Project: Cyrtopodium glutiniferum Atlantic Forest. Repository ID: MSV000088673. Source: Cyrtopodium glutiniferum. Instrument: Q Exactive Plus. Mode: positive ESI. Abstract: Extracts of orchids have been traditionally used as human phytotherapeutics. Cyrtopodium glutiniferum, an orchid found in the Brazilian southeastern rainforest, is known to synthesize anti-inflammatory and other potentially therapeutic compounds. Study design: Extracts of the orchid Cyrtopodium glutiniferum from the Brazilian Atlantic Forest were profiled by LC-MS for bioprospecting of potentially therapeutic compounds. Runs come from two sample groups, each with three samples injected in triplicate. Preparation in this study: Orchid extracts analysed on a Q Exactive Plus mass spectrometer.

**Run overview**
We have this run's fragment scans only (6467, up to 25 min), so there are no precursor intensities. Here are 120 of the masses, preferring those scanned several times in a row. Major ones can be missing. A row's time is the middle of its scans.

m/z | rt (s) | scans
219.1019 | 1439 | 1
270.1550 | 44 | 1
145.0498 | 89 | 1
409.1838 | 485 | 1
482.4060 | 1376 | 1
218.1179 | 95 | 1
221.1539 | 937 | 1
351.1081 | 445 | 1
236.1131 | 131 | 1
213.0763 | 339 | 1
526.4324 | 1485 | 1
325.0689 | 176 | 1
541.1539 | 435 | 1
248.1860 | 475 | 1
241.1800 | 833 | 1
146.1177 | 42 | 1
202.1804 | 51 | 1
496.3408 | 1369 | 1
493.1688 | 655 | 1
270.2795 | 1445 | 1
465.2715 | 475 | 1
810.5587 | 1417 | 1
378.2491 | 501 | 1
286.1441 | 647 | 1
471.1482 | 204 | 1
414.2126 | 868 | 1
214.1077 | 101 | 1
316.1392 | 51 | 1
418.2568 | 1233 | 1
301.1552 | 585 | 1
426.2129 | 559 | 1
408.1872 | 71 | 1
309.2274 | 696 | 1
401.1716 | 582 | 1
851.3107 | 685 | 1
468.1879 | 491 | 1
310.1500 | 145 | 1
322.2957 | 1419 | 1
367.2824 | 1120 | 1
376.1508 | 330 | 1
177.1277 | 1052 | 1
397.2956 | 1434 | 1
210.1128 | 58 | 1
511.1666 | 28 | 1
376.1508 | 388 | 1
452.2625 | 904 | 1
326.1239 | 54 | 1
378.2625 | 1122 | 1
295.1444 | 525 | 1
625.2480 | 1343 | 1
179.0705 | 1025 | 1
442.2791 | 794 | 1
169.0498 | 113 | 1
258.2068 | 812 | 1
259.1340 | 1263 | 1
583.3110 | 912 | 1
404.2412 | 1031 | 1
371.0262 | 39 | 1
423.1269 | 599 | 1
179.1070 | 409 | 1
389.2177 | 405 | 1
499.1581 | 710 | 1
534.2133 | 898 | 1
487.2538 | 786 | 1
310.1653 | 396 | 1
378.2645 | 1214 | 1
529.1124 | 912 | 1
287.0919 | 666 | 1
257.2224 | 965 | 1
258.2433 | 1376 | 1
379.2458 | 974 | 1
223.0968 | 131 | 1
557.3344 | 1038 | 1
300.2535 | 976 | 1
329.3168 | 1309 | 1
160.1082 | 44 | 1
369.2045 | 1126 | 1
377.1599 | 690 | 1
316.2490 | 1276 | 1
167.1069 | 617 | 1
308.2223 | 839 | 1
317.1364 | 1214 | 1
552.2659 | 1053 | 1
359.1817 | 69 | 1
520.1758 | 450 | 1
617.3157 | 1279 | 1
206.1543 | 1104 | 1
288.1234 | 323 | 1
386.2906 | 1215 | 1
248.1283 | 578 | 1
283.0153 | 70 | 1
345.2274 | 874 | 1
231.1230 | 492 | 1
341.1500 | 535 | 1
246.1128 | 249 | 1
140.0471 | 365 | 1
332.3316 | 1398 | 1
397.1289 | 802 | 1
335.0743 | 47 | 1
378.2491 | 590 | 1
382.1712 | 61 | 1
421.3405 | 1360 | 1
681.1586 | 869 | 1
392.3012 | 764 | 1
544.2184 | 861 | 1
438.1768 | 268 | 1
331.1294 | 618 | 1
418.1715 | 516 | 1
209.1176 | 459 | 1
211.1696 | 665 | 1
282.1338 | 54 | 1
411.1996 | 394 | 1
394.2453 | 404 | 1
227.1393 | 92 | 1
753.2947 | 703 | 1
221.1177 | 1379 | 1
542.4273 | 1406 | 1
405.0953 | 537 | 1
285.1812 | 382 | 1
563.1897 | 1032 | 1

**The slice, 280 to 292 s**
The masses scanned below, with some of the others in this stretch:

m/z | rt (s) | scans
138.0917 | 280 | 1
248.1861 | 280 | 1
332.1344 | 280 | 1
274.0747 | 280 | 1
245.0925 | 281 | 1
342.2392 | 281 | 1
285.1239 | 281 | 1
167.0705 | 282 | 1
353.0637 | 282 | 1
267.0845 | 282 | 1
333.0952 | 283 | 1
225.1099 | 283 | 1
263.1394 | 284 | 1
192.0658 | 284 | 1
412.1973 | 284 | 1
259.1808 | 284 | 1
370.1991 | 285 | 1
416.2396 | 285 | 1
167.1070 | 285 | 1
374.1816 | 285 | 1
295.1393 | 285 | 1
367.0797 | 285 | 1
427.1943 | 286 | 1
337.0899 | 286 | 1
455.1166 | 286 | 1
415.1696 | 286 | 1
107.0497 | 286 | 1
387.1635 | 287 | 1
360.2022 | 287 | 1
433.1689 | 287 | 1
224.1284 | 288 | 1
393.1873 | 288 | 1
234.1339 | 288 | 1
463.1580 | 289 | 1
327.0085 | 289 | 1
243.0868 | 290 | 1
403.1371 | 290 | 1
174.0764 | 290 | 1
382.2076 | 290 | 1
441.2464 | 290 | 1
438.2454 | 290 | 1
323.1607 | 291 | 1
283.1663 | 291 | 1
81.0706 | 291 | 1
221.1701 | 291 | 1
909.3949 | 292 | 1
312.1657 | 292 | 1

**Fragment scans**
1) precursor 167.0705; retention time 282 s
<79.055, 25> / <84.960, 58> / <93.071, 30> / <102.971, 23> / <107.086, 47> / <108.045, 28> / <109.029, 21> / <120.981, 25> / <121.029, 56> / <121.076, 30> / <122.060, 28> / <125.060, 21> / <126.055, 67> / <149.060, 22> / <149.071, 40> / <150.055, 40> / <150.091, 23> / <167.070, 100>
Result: C9H11O3+; most likely C9H10O3 as [M+H]+. No structure assigned.

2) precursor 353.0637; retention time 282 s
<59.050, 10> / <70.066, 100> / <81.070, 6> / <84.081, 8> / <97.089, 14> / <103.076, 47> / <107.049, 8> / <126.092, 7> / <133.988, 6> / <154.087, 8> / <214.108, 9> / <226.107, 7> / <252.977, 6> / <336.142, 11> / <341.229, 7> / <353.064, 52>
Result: By mass alone: 154.087 C8H12NO2+, 126.092 C7H12NO+, 107.049 C7H7O+, 103.076 C5H11O2+, 84.081 C5H10N+, 81.070 C6H9+, 59.050 C3H7O+.

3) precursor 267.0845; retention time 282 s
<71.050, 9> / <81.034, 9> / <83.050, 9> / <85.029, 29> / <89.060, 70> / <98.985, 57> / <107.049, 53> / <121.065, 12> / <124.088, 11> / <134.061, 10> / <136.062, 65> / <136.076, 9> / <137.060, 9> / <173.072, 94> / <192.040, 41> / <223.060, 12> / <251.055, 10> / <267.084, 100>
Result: Best ion formula, uncertain: C11H16NaO6+. Another ion of the same compound would help confirm this. Confidence 0.66.
Peak formulas, by exact mass: 71.050: C4H7O+; 81.034: C5H5O+; 83.050: C5H7O+; 85.029: C4H5O2+; 89.060: C4H9O2+; 107.049: C7H7O+; 121.065: C8H9O+; 137.060: C8H9O2+; 192.040: C8H9NaO4+•; 251.055: C10H12NaO6+; 267.084: C11H16NaO6+ precursor

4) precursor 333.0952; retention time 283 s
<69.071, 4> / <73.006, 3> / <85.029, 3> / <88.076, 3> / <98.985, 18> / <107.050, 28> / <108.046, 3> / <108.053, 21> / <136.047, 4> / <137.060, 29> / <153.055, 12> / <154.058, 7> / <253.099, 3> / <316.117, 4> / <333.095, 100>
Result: C12H22KO8+; most likely C12H22O8 as [M+K]+. No structure assigned. Another ion of the same compound would help confirm this. Confidence 0.85.
Peak formulas, by exact mass: 69.071: C5H9+; 85.029: C4H5O2+; 98.985: C2H4KO2+; 107.050: C7H7O+; 137.060: C8H9O2+; 153.055: C8H9O3+; 333.095: C12H22KO8+ precursor

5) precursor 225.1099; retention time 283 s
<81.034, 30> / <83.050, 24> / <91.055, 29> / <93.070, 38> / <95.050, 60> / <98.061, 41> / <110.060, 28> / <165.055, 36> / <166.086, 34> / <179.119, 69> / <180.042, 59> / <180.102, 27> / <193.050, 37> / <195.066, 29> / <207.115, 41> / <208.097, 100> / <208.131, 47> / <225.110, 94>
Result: Best ion formula, uncertain: C10H18NaO4+. Another ion of the same compound would help confirm this. Some main peaks are unassigned, so the spectrum may be mixed.

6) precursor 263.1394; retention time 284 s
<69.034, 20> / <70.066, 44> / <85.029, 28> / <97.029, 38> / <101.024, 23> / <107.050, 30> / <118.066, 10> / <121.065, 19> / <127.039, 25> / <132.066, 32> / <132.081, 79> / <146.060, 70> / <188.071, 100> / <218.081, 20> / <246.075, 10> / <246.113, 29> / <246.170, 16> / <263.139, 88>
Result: Likely 2-(2-hydroxypropylamino)-3-(1H-indol-3-yl)propanoic acid, CC(O)CNC(Cc1c[nH]c2ccccc12)C(=O)O or a close isomer (C14H18N2O3, [M+H]+). Confidence 0.76.
Peak formulas, by exact mass: 69.034: C4H5O+; 70.066: C4H8N+; 85.029: C4H5O2+; 97.029: C5H5O2+; 101.024: C4H5O3+; 107.050: C7H7O+; 118.066: C8H8N+; 121.065: C8H9O+; 127.039: C6H7O3+; 132.066: C5H10NO3+; 132.081: C9H10N+; 146.060: C9H8NO+; 188.071: C11H10NO2+; 218.081: C12H12NO3+; 246.113: C14H16NO3+; 263.139: C14H19N2O3+ precursor

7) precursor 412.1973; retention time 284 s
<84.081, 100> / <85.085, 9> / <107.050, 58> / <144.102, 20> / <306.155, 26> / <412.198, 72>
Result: C20H30NO8+; most likely C20H29NO8 as [M+H]+. No structure assigned. Confidence 0.81.
Peak formulas, by exact mass: 84.081: C5H10N+; 107.050: C7H7O+; 144.102: C7H14NO2+; 412.198: C20H30NO8+ precursor

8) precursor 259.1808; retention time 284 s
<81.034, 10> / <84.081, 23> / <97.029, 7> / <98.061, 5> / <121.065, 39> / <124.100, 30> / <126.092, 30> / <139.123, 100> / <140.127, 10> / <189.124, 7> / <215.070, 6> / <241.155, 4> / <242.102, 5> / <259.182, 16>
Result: Best ion formula, uncertain: C16H23N2O+. Confidence 0.58.
Peak formulas, by exact mass: 81.034: C5H5O+; 84.081: C5H10N+; 98.061: C5H8NO+; 121.065: C8H9O+; 126.092: C7H12NO+; 139.123: C8H15N2+; 259.182: C16H23N2O+ precursor

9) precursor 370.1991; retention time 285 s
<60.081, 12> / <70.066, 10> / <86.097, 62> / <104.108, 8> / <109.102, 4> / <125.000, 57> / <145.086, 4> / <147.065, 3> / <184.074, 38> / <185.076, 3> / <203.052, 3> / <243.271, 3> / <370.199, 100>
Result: Best ion formula, uncertain: C15H33NO7P+. Confidence 0.58.
Peak formulas, by exact mass: 60.081: C3H10N+; 70.066: C4H8N+; 86.097: C5H12N+; 104.108: C5H14NO+; 109.102: C8H13+; 125.000: C2H6O4P+; 145.086: C7H13O3+; 147.065: C6H11O4+; 184.074: C5H15NO4P+; 370.199: C15H33NO7P+ precursor

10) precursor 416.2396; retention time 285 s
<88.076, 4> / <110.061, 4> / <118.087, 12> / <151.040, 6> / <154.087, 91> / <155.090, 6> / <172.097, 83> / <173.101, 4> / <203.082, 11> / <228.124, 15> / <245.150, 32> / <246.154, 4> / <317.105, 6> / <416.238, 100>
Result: Ranked ion formulas (unconfirmed): C19H34N3O7+, score 0.49. By mass alone: 172.097 C8H14NO3+, 154.087 C8H12NO2+, 118.087 C5H12NO2+.

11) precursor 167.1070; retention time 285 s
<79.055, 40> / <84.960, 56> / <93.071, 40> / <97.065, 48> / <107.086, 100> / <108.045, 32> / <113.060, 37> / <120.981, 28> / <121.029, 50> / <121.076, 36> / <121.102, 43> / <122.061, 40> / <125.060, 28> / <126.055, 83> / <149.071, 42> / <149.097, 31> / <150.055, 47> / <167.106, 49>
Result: C10H15O2+; most likely C10H14O2 as [M+H]+. No structure assigned. Confidence 0.84.
Peak formulas, by exact mass: 79.055: C6H7+; 93.071: C7H9+; 97.065: C6H9O+; 107.086: C8H11+; 113.060: C6H9O2+; 121.102: C9H13+; 125.060: C7H9O2+; 149.097: C10H13O+; 167.106: C10H15O2+ precursor

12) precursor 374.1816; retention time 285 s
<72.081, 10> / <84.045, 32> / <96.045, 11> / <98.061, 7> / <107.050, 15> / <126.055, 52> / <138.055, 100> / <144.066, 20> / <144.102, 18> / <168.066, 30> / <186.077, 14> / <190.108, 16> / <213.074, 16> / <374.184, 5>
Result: Best ion formula, uncertain: C17H28NO8+. Confidence 0.58.
Peak formulas, by exact mass: 72.081: C4H10N+; 84.045: C4H6NO+; 96.045: C5H6NO+; 98.061: C5H8NO+; 107.050: C7H7O+; 126.055: C6H8NO2+; 138.055: C7H8NO2+; 144.066: C6H10NO3+; 144.102: C7H14NO2+; 168.066: C8H10NO3+; 186.077: C8H12NO4+; 190.108: C8H16NO4+; 374.184: C17H28NO8+ precursor

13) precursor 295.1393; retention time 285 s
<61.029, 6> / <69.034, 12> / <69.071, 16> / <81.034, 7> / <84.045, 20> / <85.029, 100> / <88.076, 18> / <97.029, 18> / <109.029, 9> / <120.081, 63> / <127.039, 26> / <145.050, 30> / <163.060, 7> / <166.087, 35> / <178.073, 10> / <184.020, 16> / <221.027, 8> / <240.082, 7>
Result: Elutes with scan 4, and together they fit one molecule, C12H22O8, as [M+K]+ there and [M+H]+ here. From this scan alone: By mass alone: 145.050 C6H9O4+, 120.081 C8H10N+, 88.076 C4H10NO+, 85.029 C4H5O2+, 84.045 C4H6NO+, 81.034 C5H5O+, 69.071 C5H9+, 61.029 C2H5O2+.

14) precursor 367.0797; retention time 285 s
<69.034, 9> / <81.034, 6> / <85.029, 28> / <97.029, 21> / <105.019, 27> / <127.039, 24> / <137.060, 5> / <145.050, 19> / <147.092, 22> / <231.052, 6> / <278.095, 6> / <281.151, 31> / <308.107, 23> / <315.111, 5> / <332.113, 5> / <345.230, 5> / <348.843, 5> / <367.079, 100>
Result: C15H20KO8+; most likely C15H20O8 as [M+K]+. No structure assigned. Another ion of the same compound would help confirm this. Confidence 0.75.
Peak formulas, by exact mass: 69.034: C4H5O+; 81.034: C5H5O+; 85.029: C4H5O2+; 97.029: C5H5O2+; 105.019: C3H5O4+; 127.039: C6H7O3+; 137.060: C8H9O2+; 145.050: C6H9O4+; 231.052: C9H11O7+; 367.079: C15H20KO8+ precursor

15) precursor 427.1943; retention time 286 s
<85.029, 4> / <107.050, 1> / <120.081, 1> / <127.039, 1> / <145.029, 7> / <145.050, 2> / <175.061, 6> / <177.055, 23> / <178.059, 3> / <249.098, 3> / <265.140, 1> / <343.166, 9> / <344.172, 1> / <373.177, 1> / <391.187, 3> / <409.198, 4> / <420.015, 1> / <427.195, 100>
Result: By mass alone: 145.050 C6H9O4+, 127.039 C6H7O3+, 120.081 C8H10N+, 107.050 C7H7O+, 85.029 C4H5O2+.

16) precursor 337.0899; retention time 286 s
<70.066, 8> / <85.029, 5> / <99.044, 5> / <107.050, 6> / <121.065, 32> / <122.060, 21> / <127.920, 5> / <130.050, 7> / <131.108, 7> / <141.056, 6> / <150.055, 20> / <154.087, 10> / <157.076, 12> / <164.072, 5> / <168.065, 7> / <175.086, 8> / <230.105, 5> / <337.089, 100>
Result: By mass alone: 154.087 C8H12NO2+, 150.055 C8H8NO2+, 141.056 C7H9O3+, 131.108 C7H15O2+, 130.050 C5H8NO3+, 122.060 C7H8NO+, 121.065 C8H9O+, 107.050 C7H7O+, 99.044 C5H7O2+, 85.029 C4H5O2+, 70.066 C4H8N+.

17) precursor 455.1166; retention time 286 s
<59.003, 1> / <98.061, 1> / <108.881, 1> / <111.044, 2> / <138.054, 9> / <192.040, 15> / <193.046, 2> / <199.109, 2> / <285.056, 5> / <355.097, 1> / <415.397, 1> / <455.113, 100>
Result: By mass alone: 111.044 C6H7O2+, 98.061 C5H8NO+.

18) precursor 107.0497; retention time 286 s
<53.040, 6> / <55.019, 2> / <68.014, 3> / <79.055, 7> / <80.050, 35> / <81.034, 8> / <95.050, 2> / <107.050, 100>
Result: Ion formula C7H7O+; adduct and structure open.

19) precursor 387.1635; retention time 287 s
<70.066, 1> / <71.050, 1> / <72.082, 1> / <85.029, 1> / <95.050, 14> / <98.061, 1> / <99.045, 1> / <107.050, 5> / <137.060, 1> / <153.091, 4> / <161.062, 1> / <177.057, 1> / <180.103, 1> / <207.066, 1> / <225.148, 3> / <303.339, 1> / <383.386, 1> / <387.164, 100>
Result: C16H28NaO9+; most likely C16H28O9 as [M+Na]+. No structure assigned. Another ion of the same compound would help confirm this. Confidence 0.89.
Peak formulas, by exact mass: 71.050: C4H7O+; 85.029: C4H5O2+; 95.050: C6H7O+; 99.045: C5H7O2+; 107.050: C7H7O+; 137.060: C8H9O2+; 153.091: C9H13O2+; 207.066: C11H11O4+; 225.148: C11H22NaO3+; 387.164: C16H28NaO9+ precursor

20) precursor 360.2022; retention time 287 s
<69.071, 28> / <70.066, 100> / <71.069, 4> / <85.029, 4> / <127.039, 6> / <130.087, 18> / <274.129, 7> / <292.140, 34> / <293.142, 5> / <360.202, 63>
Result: C17H30NO7+; most likely C17H29NO7 as [M+H]+. No structure assigned. Confidence 0.77.
Peak formulas, by exact mass: 69.071: C5H9+; 70.066: C4H8N+; 85.029: C4H5O2+; 127.039: C6H7O3+; 130.087: C6H12NO2+; 292.140: C12H22NO7+; 360.202: C17H30NO7+ precursor

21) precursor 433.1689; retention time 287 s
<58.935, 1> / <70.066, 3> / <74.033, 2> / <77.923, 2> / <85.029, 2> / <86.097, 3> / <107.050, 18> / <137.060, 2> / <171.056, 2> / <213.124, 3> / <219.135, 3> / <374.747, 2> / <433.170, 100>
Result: Ranked ion formulas (unconfirmed): C15H25N6O9+, score 0.12. By mass alone: 171.056 C10H7N2O+, 137.060 C8H9O2+, 107.050 C7H7O+, 86.097 C5H12N+, 85.029 C4H5O2+, 70.066 C4H8N+.

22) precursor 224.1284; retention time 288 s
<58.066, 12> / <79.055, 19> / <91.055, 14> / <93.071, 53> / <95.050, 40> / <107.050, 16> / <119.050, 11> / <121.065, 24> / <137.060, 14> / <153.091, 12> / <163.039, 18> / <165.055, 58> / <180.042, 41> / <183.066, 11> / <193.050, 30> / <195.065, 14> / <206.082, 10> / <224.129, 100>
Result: Best ion formula, uncertain: C12H18NO3+. Confidence 0.89.
Peak formulas, by exact mass: 58.066: C3H8N+; 79.055: C6H7+; 91.055: C7H7+; 93.071: C7H9+; 95.050: C6H7O+; 107.050: C7H7O+; 119.050: C8H7O+; 121.065: C8H9O+; 137.060: C8H9O2+; 153.091: C9H13O2+; 165.055: C9H9O3+; 224.129: C12H18NO3+ precursor

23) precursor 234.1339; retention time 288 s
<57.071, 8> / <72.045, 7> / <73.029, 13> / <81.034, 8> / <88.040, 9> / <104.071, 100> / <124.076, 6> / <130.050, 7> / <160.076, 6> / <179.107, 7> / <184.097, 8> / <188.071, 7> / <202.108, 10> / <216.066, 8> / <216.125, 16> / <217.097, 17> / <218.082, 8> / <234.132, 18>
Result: Tentatively Methyl pantothenate, COC(=O)CCNC(=O)C(O)C(C)(C)CO (C10H19NO5, [M+H]+). Confidence 0.59. Likely class: Carboxylic acids and derivatives.
Possible structures for C10H19NO5 [M+H]+ (probability): 0.59 Methyl pantothenate, COC(=O)CCNC(=O)C(O)C(C)(C)CO; 0.41 something else
Peak formulas, by exact mass: 57.071: C4H9+; 72.045: C3H6NO+; 73.029: C3H5O2+; 81.034: C5H5O+; 88.040: C3H6NO2+; 104.071: C4H10NO2+; 124.076: C7H10NO+; 130.050: C5H8NO3+; 184.097: C9H14NO3+; 202.108: C9H16NO4+; 216.125: C10H18NO4+; 234.132: C10H20NO5+ precursor

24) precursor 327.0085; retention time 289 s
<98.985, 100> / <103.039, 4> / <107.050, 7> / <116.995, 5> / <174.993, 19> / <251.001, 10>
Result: Best ion formula, uncertain: C9H19Cl3O4P+.

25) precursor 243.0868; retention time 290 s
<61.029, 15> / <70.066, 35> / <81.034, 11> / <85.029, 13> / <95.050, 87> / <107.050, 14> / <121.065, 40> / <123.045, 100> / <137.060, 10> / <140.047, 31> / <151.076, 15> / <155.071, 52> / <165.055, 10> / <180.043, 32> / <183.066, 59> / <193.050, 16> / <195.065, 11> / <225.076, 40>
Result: Neutral losses: H2O to 225.076, C2H4O2 to 183.066, C6H10O5 to 81.034. By mass alone: 155.071 C8H11O3+, 123.045 C7H7O2+, 121.065 C8H9O+, 107.050 C7H7O+, 95.050 C6H7O+, 85.029 C4H5O2+, 81.034 C5H5O+.

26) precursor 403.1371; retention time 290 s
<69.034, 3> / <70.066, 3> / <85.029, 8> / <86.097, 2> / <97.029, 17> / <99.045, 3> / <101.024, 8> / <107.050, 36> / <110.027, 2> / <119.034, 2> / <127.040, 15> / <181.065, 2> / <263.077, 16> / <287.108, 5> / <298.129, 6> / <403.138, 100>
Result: C16H28KO9+; most likely C16H28O9 as [M+K]+. No structure assigned. Another ion of the same compound would help confirm this. Confidence 0.89.
Peak formulas, by exact mass: 69.034: C4H5O+; 85.029: C4H5O2+; 97.029: C5H5O2+; 99.045: C5H7O2+; 101.024: C4H5O3+; 107.050: C7H7O+; 119.034: C4H7O4+; 127.040: C6H7O3+; 181.065: C13H9O+; 263.077: C10H15O8+; 403.138: C16H28KO9+ precursor

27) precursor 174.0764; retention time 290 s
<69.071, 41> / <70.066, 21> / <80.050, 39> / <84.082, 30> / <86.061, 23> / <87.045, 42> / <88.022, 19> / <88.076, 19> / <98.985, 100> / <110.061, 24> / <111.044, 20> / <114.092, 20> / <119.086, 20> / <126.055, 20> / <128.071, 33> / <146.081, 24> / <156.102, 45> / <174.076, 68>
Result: Ion formula C7H12NO4+; adduct and structure open. Confidence 0.99.
Peak formulas, by exact mass: 69.071: C5H9+; 70.066: C4H8N+; 80.050: C5H6N+; 84.082: C5H10N+; 86.061: C4H8NO+; 87.045: C4H7O2+; 88.076: C4H10NO+; 110.061: C6H8NO+; 111.044: C6H7O2+; 126.055: C6H8NO2+; 128.071: C6H10NO2+; 146.081: C6H12NO3+; 174.076: C7H12NO4+ precursor

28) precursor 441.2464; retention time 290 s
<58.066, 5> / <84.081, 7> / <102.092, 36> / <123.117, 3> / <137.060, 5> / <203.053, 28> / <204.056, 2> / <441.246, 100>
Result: By mass alone: 123.117 C9H15+, 102.092 C5H12NO+, 84.081 C5H10N+, 58.066 C3H8N+.

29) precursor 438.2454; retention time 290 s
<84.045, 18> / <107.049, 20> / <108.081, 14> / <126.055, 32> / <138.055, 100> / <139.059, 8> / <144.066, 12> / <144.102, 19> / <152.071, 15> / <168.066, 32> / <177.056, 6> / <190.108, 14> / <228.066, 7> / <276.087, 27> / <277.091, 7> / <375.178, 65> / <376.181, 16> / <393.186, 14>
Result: By mass alone: 168.066 C8H10NO3+, 152.071 C8H10NO2+, 138.055 C7H8NO2+, 126.055 C6H8NO2+, 108.081 C7H10N+, 107.049 C7H7O+, 84.045 C4H6NO+.

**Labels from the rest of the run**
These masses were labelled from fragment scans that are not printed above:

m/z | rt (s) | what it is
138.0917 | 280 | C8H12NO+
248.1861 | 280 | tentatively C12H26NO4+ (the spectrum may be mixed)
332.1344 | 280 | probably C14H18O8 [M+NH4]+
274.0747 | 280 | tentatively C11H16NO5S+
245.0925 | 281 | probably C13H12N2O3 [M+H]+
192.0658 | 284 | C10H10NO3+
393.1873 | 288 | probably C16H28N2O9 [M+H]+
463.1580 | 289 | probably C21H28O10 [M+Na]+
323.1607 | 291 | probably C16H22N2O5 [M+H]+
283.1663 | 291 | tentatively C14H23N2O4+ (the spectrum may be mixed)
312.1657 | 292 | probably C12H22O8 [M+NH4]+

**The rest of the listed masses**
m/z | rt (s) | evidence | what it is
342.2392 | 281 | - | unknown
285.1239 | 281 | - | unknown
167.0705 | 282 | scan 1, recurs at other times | probably C9H10O3 [M+H]+ (perhaps background, or a peak's tail)
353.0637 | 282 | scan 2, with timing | probably [M+K]+ of the molecule that gives 332.1344 (C14H18O8)
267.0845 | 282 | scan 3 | tentatively C11H16NaO6+
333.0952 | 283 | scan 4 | probably C12H22O8 [M+K]+
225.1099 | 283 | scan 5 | tentatively C10H18NaO4+ (the spectrum may be mixed)
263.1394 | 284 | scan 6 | likely 2-(2-hydroxypropylamino)-3-(1H-indol-3-yl)propanoic acid or an isomer, C14H18N2O3 [M+H]+
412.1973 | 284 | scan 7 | probably C20H29NO8 [M+H]+
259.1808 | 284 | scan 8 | tentatively C16H23N2O+
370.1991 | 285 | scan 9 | tentatively C15H33NO7P+
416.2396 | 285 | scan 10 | unknown
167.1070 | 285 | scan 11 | probably C10H14O2 [M+H]+
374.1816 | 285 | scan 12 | tentatively C17H28NO8+
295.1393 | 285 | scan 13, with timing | probably [M+H]+ of the molecule that gives 333.0952 (C12H22O8)
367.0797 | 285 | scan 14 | probably C15H20O8 [M+K]+
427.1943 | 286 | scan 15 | unknown
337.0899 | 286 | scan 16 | unknown
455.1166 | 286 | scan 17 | unknown
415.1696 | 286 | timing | probably [M+Na]+ of the molecule that gives 393.1873 (C16H28N2O9)
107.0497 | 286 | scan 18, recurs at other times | probably C7H7O+ (perhaps background, or a peak's tail)
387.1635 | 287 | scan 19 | probably C16H28O9 [M+Na]+
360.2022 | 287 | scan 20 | probably C17H29NO7 [M+H]+
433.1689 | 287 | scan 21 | unknown
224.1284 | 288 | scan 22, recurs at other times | tentatively C12H18NO3+ (perhaps background, or a peak's tail)
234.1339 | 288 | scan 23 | tentatively Methyl pantothenate, C10H19NO5 [M+H]+
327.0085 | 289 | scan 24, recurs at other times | tentatively C9H19Cl3O4P+ (perhaps background, or a peak's tail)
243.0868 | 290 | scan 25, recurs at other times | unknown (perhaps background, or a peak's tail)
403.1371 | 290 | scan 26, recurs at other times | probably C16H28O9 [M+K]+ (perhaps background, or a peak's tail)
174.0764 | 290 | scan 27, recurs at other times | C7H12NO4+ (perhaps background, or a peak's tail)
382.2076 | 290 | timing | probably [M+NH4]+ of the molecule that gives 387.1635 (C16H28O9)
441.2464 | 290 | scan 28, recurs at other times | unknown (perhaps background, or a peak's tail)
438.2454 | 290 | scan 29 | unknown
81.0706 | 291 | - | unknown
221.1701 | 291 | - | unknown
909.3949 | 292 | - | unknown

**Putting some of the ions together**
- At 280 s, 2 masses probably come from one molecule, C14H18O8: 332.1344 [M+NH4]+ and 353.0637 [M+K]+.
- At 283 s, 2 masses probably come from one molecule, C12H22O8: 333.0952 [M+K]+ and 295.1393 [M+H]+.
- At 287 s, 2 masses probably come from one molecule, C16H28O9: 387.1635 [M+Na]+ and 382.2076 [M+NH4]+.
- At 288 s, 2 masses probably come from one molecule, C16H28N2O9: 393.1873 [M+H]+ and 415.1696 [M+Na]+.